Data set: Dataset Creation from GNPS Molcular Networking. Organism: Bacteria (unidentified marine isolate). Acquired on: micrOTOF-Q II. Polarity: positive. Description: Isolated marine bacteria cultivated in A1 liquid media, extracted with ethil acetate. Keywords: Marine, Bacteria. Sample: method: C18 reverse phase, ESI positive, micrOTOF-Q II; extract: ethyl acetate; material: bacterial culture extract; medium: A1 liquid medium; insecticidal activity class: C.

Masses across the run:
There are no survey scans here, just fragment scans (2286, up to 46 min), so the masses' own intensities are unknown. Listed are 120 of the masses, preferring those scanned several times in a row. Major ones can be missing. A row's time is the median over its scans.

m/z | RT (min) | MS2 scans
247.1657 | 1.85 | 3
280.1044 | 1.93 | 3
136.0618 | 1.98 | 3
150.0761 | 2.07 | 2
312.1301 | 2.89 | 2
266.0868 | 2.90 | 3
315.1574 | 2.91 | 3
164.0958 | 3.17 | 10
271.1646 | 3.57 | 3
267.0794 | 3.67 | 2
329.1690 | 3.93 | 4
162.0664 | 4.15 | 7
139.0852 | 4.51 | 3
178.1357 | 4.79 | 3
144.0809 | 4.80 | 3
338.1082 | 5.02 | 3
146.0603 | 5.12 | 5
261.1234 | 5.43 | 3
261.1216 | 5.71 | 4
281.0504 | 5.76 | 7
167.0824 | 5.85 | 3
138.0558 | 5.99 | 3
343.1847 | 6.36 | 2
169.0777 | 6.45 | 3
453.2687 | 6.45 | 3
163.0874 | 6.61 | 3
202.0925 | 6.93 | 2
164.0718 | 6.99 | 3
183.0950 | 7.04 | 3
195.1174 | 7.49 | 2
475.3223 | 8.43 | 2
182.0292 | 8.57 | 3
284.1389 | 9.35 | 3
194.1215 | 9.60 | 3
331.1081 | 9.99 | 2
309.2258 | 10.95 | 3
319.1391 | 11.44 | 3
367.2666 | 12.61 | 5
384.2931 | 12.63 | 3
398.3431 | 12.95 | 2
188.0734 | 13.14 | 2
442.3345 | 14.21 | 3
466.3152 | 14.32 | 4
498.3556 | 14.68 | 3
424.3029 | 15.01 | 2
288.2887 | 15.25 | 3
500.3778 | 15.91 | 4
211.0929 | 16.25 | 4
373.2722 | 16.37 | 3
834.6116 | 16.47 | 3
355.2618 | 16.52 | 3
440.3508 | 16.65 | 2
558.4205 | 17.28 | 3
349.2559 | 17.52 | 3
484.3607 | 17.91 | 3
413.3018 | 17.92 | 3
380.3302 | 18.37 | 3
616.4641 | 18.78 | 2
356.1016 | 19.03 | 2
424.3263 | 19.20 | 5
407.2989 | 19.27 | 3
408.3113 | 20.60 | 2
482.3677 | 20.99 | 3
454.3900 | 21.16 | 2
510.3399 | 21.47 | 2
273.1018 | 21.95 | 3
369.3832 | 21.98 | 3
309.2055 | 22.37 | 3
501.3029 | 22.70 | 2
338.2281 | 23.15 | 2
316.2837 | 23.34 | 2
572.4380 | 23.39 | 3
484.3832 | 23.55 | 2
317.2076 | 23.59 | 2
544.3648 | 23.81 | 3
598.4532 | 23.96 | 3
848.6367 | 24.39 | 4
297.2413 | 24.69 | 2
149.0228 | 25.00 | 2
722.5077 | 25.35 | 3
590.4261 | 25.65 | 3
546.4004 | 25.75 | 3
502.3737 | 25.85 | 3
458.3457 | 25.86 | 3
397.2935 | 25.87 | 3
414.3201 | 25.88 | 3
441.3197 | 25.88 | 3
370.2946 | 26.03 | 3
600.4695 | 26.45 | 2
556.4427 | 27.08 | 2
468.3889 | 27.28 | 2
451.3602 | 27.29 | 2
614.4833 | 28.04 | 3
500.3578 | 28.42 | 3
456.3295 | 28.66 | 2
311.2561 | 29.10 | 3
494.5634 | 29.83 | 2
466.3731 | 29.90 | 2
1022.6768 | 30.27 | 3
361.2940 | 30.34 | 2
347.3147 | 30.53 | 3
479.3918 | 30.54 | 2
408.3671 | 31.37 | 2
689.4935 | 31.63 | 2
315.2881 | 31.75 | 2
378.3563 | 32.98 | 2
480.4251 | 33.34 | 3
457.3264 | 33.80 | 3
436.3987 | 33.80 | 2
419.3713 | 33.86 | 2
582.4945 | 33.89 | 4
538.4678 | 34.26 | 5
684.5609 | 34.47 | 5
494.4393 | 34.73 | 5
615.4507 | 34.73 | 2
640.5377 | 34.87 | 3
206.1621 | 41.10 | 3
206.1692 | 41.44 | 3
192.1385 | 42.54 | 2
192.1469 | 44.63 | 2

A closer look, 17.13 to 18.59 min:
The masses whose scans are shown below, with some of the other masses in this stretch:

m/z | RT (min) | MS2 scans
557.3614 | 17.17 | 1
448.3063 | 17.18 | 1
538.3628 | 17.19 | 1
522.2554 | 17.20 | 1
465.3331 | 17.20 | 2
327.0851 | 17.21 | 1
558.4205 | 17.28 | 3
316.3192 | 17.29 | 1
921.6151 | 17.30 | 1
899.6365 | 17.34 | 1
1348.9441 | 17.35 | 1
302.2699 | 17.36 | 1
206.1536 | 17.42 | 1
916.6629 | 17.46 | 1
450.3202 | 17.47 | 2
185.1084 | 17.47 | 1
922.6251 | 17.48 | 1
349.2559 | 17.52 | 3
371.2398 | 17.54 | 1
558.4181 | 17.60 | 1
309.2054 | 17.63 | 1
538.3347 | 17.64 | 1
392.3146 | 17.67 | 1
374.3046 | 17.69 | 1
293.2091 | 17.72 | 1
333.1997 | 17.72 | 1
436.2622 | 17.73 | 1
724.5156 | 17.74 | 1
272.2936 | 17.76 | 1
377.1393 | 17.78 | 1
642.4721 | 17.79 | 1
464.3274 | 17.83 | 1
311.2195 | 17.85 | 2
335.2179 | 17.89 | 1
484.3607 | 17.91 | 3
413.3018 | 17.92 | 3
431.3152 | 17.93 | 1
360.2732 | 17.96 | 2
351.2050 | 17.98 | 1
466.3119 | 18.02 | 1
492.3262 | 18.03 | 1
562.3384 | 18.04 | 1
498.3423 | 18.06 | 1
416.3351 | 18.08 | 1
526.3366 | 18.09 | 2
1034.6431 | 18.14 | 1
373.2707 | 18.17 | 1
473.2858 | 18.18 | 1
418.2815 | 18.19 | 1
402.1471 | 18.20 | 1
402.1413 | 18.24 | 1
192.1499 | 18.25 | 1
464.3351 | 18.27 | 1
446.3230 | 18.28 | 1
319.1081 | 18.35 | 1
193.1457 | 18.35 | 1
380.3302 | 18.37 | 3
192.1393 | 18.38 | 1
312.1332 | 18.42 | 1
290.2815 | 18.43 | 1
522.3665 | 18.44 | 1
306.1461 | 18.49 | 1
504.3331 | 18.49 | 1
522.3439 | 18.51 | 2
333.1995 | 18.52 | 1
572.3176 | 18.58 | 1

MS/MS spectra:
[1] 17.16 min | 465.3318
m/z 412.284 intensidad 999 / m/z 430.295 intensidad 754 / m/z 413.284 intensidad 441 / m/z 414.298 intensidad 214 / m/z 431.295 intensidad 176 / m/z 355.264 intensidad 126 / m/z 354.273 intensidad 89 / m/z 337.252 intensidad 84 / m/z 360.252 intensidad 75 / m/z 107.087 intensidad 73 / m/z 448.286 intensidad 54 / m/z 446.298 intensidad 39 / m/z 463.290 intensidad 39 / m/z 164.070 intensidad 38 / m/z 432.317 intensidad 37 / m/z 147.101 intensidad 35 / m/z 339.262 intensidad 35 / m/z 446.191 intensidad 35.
Likely formula C26H41NO5 ([M+NH4]+, ion C26H45N2O5+). Confidence 0.93. Likely class: Steroids and steroid derivatives.
Fragment ions: 430.295 C26H40NO4+ loss of H2O + NH3 | 412.284 C26H38NO3+ loss of 2 H2O + NH3 | 360.252 C22H34NO3+ loss of C4H11NO2 | 355.264 C24H35O2+ | 337.252 C24H33O+

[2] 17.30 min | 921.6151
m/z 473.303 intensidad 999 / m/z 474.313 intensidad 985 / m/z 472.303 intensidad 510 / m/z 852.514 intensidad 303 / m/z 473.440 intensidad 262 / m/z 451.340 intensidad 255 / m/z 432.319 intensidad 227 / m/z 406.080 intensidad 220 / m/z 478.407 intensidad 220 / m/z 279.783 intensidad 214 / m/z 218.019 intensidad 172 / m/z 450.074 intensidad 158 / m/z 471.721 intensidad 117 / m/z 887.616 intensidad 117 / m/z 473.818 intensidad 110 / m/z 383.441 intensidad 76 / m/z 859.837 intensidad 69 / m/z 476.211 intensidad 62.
Composition C52H86N2NaO10+; not identified further. This ion alone may not settle the call. Confidence 0.98.

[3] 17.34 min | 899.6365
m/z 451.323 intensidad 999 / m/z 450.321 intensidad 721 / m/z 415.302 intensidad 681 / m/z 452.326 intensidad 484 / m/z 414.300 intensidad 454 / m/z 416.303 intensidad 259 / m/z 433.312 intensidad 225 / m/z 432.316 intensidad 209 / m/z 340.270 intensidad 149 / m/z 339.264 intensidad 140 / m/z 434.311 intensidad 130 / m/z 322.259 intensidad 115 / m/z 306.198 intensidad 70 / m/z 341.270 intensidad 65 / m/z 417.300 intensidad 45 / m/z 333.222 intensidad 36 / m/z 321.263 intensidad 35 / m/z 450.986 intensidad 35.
Composition C52H87N2O10+; not identified further. Confidence 1.00. Likely class: Steroids and steroid derivatives.
Fragment ions: 450.321 C26H44NO5+ | 434.311 C22H44NO7+ | 417.300 C26H41O4+ | 414.300 C26H40NO3+ | 322.259 C16H36NO5+

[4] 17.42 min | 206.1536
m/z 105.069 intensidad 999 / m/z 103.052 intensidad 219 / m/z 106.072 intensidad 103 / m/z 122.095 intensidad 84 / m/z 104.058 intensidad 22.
Composition C13H20NO+; not identified further. Confidence 1.00.
Fragment ions: 122.095 C8H12N+ loss of C5H8O | 105.069 C8H9+ loss of C5H11NO | 103.052 C8H7+ loss of C5H13NO

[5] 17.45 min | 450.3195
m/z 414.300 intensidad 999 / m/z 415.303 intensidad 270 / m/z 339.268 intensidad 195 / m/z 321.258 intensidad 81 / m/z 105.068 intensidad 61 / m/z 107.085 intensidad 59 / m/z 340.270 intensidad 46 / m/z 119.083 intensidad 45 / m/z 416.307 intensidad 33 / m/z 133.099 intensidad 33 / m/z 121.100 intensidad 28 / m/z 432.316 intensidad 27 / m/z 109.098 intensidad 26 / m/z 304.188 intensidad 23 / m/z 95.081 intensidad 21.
Composition C26H44NO5+; not identified further. Confidence 1.00.
Fragment ions: 414.300 C26H40NO3+ loss of 2 H2O | 339.268 C24H35O+ | 107.085 C8H11+ | 105.068 C8H9+

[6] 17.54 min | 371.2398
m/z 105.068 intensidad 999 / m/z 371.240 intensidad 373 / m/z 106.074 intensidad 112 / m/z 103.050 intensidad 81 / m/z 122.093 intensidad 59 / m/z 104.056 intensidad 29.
No confident match or formula.

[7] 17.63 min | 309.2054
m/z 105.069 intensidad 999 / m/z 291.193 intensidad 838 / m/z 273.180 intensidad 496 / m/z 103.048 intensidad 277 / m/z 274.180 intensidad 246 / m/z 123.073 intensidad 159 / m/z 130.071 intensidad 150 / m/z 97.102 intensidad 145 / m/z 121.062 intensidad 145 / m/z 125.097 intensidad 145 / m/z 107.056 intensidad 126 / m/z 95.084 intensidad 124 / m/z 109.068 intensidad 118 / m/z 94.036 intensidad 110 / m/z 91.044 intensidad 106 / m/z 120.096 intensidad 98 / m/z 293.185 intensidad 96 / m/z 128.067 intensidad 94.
Precursor loses H2O to 291.193. Low-mass fragments fit 103.048 C3H7N2O2+, 97.102 C7H13+.

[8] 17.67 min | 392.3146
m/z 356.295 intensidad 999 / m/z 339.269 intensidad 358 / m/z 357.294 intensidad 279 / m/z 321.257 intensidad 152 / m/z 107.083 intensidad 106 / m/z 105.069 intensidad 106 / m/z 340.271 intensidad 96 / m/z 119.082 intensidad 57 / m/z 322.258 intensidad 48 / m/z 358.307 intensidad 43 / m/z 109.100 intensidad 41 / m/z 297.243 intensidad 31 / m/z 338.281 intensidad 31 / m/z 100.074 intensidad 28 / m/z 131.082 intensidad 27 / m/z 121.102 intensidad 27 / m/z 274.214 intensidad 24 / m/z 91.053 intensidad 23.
Composition C24H42NO3+; not identified further. Confidence 1.00. Likely class: Steroids and steroid derivatives.
Fragment ions: 356.295 C24H38NO+ loss of 2 H2O | 339.269 C24H35O+ loss of 2 H2O + NH3 | 321.257 C24H33+ | 109.100 C8H13+ | 105.069 C8H9+

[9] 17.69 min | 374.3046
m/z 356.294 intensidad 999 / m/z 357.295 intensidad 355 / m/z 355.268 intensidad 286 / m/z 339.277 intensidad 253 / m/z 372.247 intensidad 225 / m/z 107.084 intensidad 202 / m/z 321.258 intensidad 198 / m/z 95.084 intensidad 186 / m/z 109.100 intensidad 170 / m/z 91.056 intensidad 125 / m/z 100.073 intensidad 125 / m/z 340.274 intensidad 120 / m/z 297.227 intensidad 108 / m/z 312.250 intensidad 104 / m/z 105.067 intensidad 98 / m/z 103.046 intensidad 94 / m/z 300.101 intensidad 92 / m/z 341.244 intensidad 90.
Tentative composition C24H40NO2+. Confidence 0.84.
Fragment ions: 356.294 C24H38NO+ loss of H2O | 321.258 C24H33+ loss of 2 H2O + NH3 | 109.100 C8H13+ | 107.084 C8H11+ | 95.084 C7H11+

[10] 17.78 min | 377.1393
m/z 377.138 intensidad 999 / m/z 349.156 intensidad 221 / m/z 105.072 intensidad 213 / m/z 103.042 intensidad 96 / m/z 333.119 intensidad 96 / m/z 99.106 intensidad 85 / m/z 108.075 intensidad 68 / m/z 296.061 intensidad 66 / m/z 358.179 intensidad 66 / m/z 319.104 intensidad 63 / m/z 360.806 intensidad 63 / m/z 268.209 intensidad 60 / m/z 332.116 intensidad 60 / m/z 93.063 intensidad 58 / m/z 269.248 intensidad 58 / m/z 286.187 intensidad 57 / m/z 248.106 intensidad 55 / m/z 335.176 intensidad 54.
Precursor loses CH3NO to 332.116.

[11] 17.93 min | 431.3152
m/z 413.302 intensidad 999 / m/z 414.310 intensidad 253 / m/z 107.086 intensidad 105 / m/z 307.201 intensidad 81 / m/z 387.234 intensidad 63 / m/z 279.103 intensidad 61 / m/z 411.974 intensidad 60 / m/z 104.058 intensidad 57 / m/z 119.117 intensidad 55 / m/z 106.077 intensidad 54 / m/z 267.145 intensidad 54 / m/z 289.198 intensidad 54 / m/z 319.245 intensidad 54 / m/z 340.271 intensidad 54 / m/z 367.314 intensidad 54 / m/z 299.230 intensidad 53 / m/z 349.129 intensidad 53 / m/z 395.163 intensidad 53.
Tentative composition C27H43O4+. May be an in-source fragment. Confidence 0.89.
Fragment ions: 413.302 C27H41O3+ loss of H2O | 107.086 C8H11+

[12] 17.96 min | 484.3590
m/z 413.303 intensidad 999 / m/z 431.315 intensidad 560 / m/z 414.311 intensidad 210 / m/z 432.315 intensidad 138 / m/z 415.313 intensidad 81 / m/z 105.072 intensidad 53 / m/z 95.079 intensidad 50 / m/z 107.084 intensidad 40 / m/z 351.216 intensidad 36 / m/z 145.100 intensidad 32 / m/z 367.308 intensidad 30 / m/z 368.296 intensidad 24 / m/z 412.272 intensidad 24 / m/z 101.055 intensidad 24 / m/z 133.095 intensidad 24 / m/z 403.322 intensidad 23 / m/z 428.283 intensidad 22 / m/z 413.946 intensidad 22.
Likely formula C27H46O6 ([M+NH4]+, ion C27H50NO6+). Confidence 0.88. Likely class: Steroids and steroid derivatives.
Fragment ions: 431.315 C27H43O4+ loss of 2 H2O + NH3 | 413.303 C27H41O3+ | 107.084 C8H11+
Structure candidates for C27H46O6 [M+NH4]+, most likely first: CC(CCC(O)C(C)C(=O)O)C1CCC2C3C(O)CC4CC(O)CCC4(C)C3CC(O)C12C, p=0.29 | CC(CCCC(C)(O)C(=O)O)C1CCC2C3C(O)CC4CC(O)CCC4(C)C3CC(O)C12C, p=0.09 | CC(CC(O)CC(C)C1CCC2C3C(O)CC4CC(O)CCC4(C)C3CC(O)C12C)C(=O)O, p=0.08 | CC(CCCC(C)C1CCC2C3C(O)C(O)C4CC(O)CCC4(C)C3CC(O)C12C)C(=O)O, p=0.07 | CC(CCCC(CO)C(=O)O)C1CCC2C3C(O)CC4CC(O)CCC4(C)C3CC(O)C12C, p=0.05 | none of these, p=0.42

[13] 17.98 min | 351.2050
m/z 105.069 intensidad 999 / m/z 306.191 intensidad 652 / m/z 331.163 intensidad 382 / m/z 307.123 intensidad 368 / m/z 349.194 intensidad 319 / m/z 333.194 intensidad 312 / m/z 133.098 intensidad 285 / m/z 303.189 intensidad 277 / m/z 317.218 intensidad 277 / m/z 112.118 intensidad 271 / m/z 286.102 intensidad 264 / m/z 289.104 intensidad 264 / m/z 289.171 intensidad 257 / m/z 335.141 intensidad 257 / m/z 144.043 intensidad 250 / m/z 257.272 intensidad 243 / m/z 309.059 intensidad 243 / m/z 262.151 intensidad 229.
Precursor loses H2O to 333.194, H2S to 317.218.

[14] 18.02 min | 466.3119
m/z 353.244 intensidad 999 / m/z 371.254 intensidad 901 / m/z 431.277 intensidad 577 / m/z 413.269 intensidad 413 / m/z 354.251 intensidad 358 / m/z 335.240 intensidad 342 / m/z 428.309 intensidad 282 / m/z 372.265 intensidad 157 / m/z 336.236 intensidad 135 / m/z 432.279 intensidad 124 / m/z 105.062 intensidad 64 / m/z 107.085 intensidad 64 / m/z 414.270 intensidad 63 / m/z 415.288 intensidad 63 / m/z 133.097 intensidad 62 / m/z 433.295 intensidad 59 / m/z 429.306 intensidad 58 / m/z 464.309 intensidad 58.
Tentative composition C26H44NO6+. Confidence 0.75. Likely class: Steroids and steroid derivatives.
Fragment ions: 431.277 C26H39O5+ loss of H2O + NH3 | 413.269 C26H37O4+ loss of 2 H2O + NH3 | 371.254 C24H35O3+ | 353.244 C24H33O2+ | 336.236 C16H34NO6+ loss of C10H10 | 335.240 C17H35O6+ loss of C9H9N | 107.085 C8H11+
Structure candidates for C26H40O6 [M+NH4]+, most likely first: CC(=O)OC1CC2CC(O)CCC2(C)C2CC(=O)C3(C)C(C(C)CCC(=O)O)CCC3C12, p=0.11 | none of these, p=0.89

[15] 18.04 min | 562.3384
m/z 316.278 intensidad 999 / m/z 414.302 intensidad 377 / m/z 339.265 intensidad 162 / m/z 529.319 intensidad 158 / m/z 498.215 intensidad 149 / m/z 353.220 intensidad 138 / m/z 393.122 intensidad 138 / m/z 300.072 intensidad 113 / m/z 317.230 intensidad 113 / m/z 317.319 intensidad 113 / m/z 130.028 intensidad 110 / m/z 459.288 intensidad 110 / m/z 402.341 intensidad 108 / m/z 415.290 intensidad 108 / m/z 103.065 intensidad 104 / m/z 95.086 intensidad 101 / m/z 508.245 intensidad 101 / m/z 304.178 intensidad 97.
Low-mass fragments fit 95.086 C7H11+. Tentative formulas, best first: C31H48NO8+ 0.18.

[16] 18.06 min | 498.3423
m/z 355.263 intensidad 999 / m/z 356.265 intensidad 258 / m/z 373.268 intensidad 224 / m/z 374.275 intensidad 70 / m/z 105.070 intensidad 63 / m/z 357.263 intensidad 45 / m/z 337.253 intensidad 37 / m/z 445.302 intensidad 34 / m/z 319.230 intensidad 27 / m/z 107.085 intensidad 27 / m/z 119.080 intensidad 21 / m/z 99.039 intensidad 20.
Likely formula C27H44O7 ([M+NH4]+, ion C27H48NO7+). Confidence 0.92. Likely class: Steroids and steroid derivatives.
Fragment ions: 373.268 C24H37O3+ | 357.263 C20H37O5+ loss of C7H11NO2 | 355.263 C24H35O2+ | 105.070 C8H9+
Structure candidates for C27H44O7 [M+NH4]+, most likely first: CCOC(=O)OC1CCC2(C)C(C1)CC(O)C1C2CC(O)C2(C)C(C(C)CCC(=O)O)CCC12, p=0.22 | none of these, p=0.78

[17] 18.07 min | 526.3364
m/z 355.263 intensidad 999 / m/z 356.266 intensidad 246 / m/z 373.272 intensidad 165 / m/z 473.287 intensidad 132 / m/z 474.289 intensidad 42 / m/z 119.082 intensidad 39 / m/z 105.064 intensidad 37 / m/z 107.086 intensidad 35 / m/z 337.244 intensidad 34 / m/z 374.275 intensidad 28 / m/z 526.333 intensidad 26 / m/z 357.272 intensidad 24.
Composition C28H48NO8+; not identified further. Some main peaks are unassigned, so the spectrum may be mixed.

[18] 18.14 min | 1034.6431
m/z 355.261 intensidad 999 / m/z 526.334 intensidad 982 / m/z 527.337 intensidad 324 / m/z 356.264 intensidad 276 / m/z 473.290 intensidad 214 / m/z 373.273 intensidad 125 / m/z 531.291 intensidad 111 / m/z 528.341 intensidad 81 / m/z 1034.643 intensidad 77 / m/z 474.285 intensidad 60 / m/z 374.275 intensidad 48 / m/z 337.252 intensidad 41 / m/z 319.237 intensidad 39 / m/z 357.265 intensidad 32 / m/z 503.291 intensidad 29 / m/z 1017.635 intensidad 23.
Tentative composition C56H92NO16+. Some main peaks are unassigned, so the spectrum may be mixed.

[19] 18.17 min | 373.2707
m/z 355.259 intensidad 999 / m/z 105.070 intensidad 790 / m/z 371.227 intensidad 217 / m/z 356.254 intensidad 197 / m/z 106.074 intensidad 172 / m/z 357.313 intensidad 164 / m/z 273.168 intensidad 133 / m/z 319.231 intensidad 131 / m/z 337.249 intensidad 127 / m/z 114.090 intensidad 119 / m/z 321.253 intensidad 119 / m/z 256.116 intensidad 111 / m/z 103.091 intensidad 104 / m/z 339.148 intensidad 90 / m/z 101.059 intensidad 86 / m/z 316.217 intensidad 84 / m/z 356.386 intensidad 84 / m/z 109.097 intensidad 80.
Composition C24H37O3+; not identified further. A better scan would help confirm this. Confidence 0.93.
Fragment ions: 355.259 C24H35O2+ loss of H2O | 337.249 C24H33O+ loss of 2 H2O | 105.070 C8H9+ | 101.059 C5H9O2+

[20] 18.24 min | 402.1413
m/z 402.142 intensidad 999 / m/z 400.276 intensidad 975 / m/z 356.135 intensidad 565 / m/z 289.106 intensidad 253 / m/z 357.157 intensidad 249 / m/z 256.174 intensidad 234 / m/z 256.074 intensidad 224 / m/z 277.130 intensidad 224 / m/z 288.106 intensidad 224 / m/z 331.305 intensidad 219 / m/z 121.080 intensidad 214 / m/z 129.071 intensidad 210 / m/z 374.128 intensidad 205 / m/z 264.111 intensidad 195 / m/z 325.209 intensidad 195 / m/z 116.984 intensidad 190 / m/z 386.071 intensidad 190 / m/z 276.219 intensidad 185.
Precursor loses CH2O2 to 356.135.

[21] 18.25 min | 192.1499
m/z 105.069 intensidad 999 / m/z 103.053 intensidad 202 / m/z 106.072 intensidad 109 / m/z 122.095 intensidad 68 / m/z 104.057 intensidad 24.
Tentative formulas, best first: C11H18N3+ 0.60. The first would be C11H17N3 as [M+H]+. If C11H18N3+: fragments: 122.095 C8H12N+, 105.069 C8H9+, 103.053 C8H7+.

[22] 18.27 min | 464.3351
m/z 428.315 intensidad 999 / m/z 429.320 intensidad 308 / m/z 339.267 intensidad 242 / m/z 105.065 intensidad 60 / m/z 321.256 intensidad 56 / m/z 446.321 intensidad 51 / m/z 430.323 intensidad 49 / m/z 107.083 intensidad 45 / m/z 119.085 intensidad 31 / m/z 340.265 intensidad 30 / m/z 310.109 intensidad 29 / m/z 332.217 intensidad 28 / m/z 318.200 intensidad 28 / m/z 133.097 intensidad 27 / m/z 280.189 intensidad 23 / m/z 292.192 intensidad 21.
[M+H]+ of C27H45NO5; probably CC(CCC(=O)NCCC(=O)O)C1CCC2C3CCC4CC(O)CCC4(C)C3CC(O)C12C or a near isomer. Confidence 0.74. Likely class: Steroids and steroid derivatives.
Fragment ions: 446.321 C27H44NO4+ loss of H2O | 428.315 C27H42NO3+ loss of 2 H2O | 339.267 C24H35O+ | 321.256 C24H33+ | 107.083 C8H11+

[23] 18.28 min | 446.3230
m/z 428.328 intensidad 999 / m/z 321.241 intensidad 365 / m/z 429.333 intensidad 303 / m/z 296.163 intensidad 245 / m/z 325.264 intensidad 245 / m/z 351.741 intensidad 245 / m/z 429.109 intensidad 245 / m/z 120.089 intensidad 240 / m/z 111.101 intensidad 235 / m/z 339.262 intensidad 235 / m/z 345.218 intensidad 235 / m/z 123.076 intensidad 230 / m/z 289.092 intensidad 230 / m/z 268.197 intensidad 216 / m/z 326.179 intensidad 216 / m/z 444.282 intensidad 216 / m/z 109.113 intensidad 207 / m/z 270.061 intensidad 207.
Tentative composition C27H44NO4+. A better scan would help confirm this. Some main peaks are unassigned, so the spectrum may be mixed.

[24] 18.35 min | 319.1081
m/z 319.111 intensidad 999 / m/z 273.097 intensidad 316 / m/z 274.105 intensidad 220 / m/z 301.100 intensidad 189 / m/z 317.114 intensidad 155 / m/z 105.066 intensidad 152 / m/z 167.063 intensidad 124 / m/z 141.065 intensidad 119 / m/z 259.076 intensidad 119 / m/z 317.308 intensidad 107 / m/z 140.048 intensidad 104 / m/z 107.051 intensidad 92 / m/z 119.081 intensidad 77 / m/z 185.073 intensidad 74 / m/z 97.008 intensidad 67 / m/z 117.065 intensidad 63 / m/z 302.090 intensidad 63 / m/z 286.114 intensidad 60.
Tentative formulas, best first: C16H16FN2O4+ 0.74. The first would be C16H15FN2O4 as [M+H]+. If C16H16FN2O4+: assigned ions: 301.100 C16H14FN2O3+, 274.105 C15H16NO4+, 259.076 C15H12FO3+, 185.073 C13H10F+, 167.063 C8H8FN2O+, 140.048 C10H6N+, 119.081 C4H11N2O2+, 117.065 C4H9N2O2+, 107.051 C4H8FO2+, 105.066 C3H9N2O2+, 97.008 C5H2FO+.

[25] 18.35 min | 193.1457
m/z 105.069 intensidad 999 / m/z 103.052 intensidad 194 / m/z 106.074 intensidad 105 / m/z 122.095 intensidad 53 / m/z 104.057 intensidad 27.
Tentative formulas, best first: C10H17N4+ 0.51. If C10H17N4+: peaks explained: 122.095 C8H12N+, 105.069 C8H9+, 103.052 C8H7+.

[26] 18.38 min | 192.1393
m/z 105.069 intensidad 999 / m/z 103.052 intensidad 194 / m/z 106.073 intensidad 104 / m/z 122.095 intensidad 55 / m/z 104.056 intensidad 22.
Tentative formulas, best first: C12H18NO+ 0.76. The first would be C12H17NO as [M+H]+. If C12H18NO+: peaks explained: 122.095 C8H12N+, 105.069 C8H9+, 103.052 C8H7+.

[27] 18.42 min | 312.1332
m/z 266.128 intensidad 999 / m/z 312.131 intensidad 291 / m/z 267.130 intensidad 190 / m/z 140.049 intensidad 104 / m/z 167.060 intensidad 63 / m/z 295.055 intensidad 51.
Likely formula C17H17N3O3 ([M+H]+, ion C17H18N3O3+). Confidence 0.99.
Fragment ions: 312.131 C17H18N3O3+ precursor | 266.128 C16H16N3O+ loss of CH2O2 | 167.060 C11H7N2+ loss of C6H11NO3 | 140.049 C10H6N+ loss of C7H12N2O3
Structure candidates for C17H17N3O3 [M+H]+, most likely first: CC(C)C(NC(=O)c1cc2c(cn1)[nH]c1ccccc12)C(=O)O, p=0.46 | none of these, p=0.54

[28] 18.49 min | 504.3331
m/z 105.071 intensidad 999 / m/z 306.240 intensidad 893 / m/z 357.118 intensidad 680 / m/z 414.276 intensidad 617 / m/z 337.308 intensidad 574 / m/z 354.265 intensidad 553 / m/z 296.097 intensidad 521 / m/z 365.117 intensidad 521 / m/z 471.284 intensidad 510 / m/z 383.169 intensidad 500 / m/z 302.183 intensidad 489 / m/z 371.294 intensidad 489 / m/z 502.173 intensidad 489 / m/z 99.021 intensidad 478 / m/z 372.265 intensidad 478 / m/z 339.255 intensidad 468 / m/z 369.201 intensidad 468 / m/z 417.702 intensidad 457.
Composition C29H46NO6+; not identified further. This ion alone may not settle the call. Some main peaks are unassigned, so the spectrum may be mixed.

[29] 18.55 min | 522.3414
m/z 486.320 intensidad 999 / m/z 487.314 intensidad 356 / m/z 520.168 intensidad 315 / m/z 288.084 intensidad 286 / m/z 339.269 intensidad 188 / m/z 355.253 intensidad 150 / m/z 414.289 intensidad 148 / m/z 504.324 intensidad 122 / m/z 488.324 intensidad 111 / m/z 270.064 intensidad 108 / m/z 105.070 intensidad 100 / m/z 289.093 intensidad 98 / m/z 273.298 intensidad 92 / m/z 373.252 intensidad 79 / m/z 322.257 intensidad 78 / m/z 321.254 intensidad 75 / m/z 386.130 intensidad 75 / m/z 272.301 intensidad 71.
Likely formula C29H47NO7 ([M+H]+, ion C29H48NO7+). A better scan would help confirm this. Confidence 0.84.
Fragment ions: 504.324 C29H46NO6+ loss of H2O | 486.320 C29H44NO5+ loss of 2 H2O | 373.252 C27H33O+ | 339.269 C24H35O+ loss of C5H13NO6 | 322.257 C16H36NO5+ | 105.070 C8H9+

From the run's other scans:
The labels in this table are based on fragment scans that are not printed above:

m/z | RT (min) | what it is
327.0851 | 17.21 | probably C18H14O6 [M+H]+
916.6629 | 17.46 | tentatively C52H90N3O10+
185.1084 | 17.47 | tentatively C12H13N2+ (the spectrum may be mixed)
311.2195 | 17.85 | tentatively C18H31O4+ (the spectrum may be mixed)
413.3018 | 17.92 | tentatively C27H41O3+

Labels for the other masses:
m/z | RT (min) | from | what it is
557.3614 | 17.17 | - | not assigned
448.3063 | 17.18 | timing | probably [M+H]+ of the molecule that gives 465.3331 (C26H41NO5)
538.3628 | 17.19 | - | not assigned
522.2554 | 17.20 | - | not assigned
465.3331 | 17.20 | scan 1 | probably C26H41NO5 [M+NH4]+
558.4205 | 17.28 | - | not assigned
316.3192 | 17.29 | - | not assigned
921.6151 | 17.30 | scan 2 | probably C52H86N2NaO10+
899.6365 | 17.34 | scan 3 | C52H87N2O10+
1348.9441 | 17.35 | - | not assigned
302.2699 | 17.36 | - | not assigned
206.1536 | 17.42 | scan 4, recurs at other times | C13H20NO+ (perhaps background, or a peak's tail)
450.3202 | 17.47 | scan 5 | C26H44NO5+
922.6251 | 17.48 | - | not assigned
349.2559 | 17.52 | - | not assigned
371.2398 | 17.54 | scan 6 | not assigned
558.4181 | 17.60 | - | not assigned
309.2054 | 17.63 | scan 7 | not assigned
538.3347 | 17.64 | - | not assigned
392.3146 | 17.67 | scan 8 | C24H42NO3+
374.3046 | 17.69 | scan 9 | tentatively C24H40NO2+
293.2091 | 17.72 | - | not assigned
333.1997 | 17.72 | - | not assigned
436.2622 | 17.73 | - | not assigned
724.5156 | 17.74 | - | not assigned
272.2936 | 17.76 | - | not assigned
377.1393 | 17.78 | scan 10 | not assigned
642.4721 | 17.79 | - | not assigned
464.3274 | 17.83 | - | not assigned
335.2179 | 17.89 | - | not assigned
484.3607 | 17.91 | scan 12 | probably C27H46O6 [M+NH4]+
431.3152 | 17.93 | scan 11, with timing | probably [M+H-2H2O]+ of the molecule that gives 484.3607 (C27H46O6)
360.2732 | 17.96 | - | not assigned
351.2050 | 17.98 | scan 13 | not assigned
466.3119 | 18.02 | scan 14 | tentatively C26H44NO6+
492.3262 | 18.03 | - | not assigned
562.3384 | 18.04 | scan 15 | not assigned
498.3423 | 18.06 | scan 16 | probably C27H44O7 [M+NH4]+
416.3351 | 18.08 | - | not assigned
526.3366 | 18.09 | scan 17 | probably C28H48NO8+ (the spectrum may be mixed)
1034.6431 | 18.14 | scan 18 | tentatively C56H92NO16+ (the spectrum may be mixed)
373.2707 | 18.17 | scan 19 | probably C24H37O3+
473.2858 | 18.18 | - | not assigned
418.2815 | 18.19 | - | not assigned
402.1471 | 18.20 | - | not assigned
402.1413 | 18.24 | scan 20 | not assigned
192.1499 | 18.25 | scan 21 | not assigned
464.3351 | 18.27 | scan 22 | likely CC(CCC(=O)NCCC(=O)O)C1CCC2C3CCC4CC(O)CCC4(C)C3CC(O)C12C or an isomer, C27H45NO5 [M+H]+
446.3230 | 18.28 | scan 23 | tentatively C27H44NO4+ (the spectrum may be mixed)
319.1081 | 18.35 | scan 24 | not assigned
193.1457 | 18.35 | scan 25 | not assigned
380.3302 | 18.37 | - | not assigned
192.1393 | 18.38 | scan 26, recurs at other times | not assigned (perhaps background, or a peak's tail)
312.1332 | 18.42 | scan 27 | probably C17H17N3O3 [M+H]+
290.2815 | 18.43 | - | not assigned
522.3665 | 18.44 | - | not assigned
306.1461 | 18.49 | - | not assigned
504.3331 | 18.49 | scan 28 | probably C29H46NO6+ (the spectrum may be mixed)
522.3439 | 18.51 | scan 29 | probably C29H47NO7 [M+H]+
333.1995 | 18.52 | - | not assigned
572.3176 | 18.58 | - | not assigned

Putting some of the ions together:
- At 17.20 min, 2 masses probably come from one molecule, C26H41NO5: 465.3331 [M+NH4]+ and 448.3063 [M+H]+.
- At 17.91 min, 2 masses probably come from one molecule, C27H46O6: 484.3607 [M+NH4]+ and 431.3152 [M+H-2H2O]+.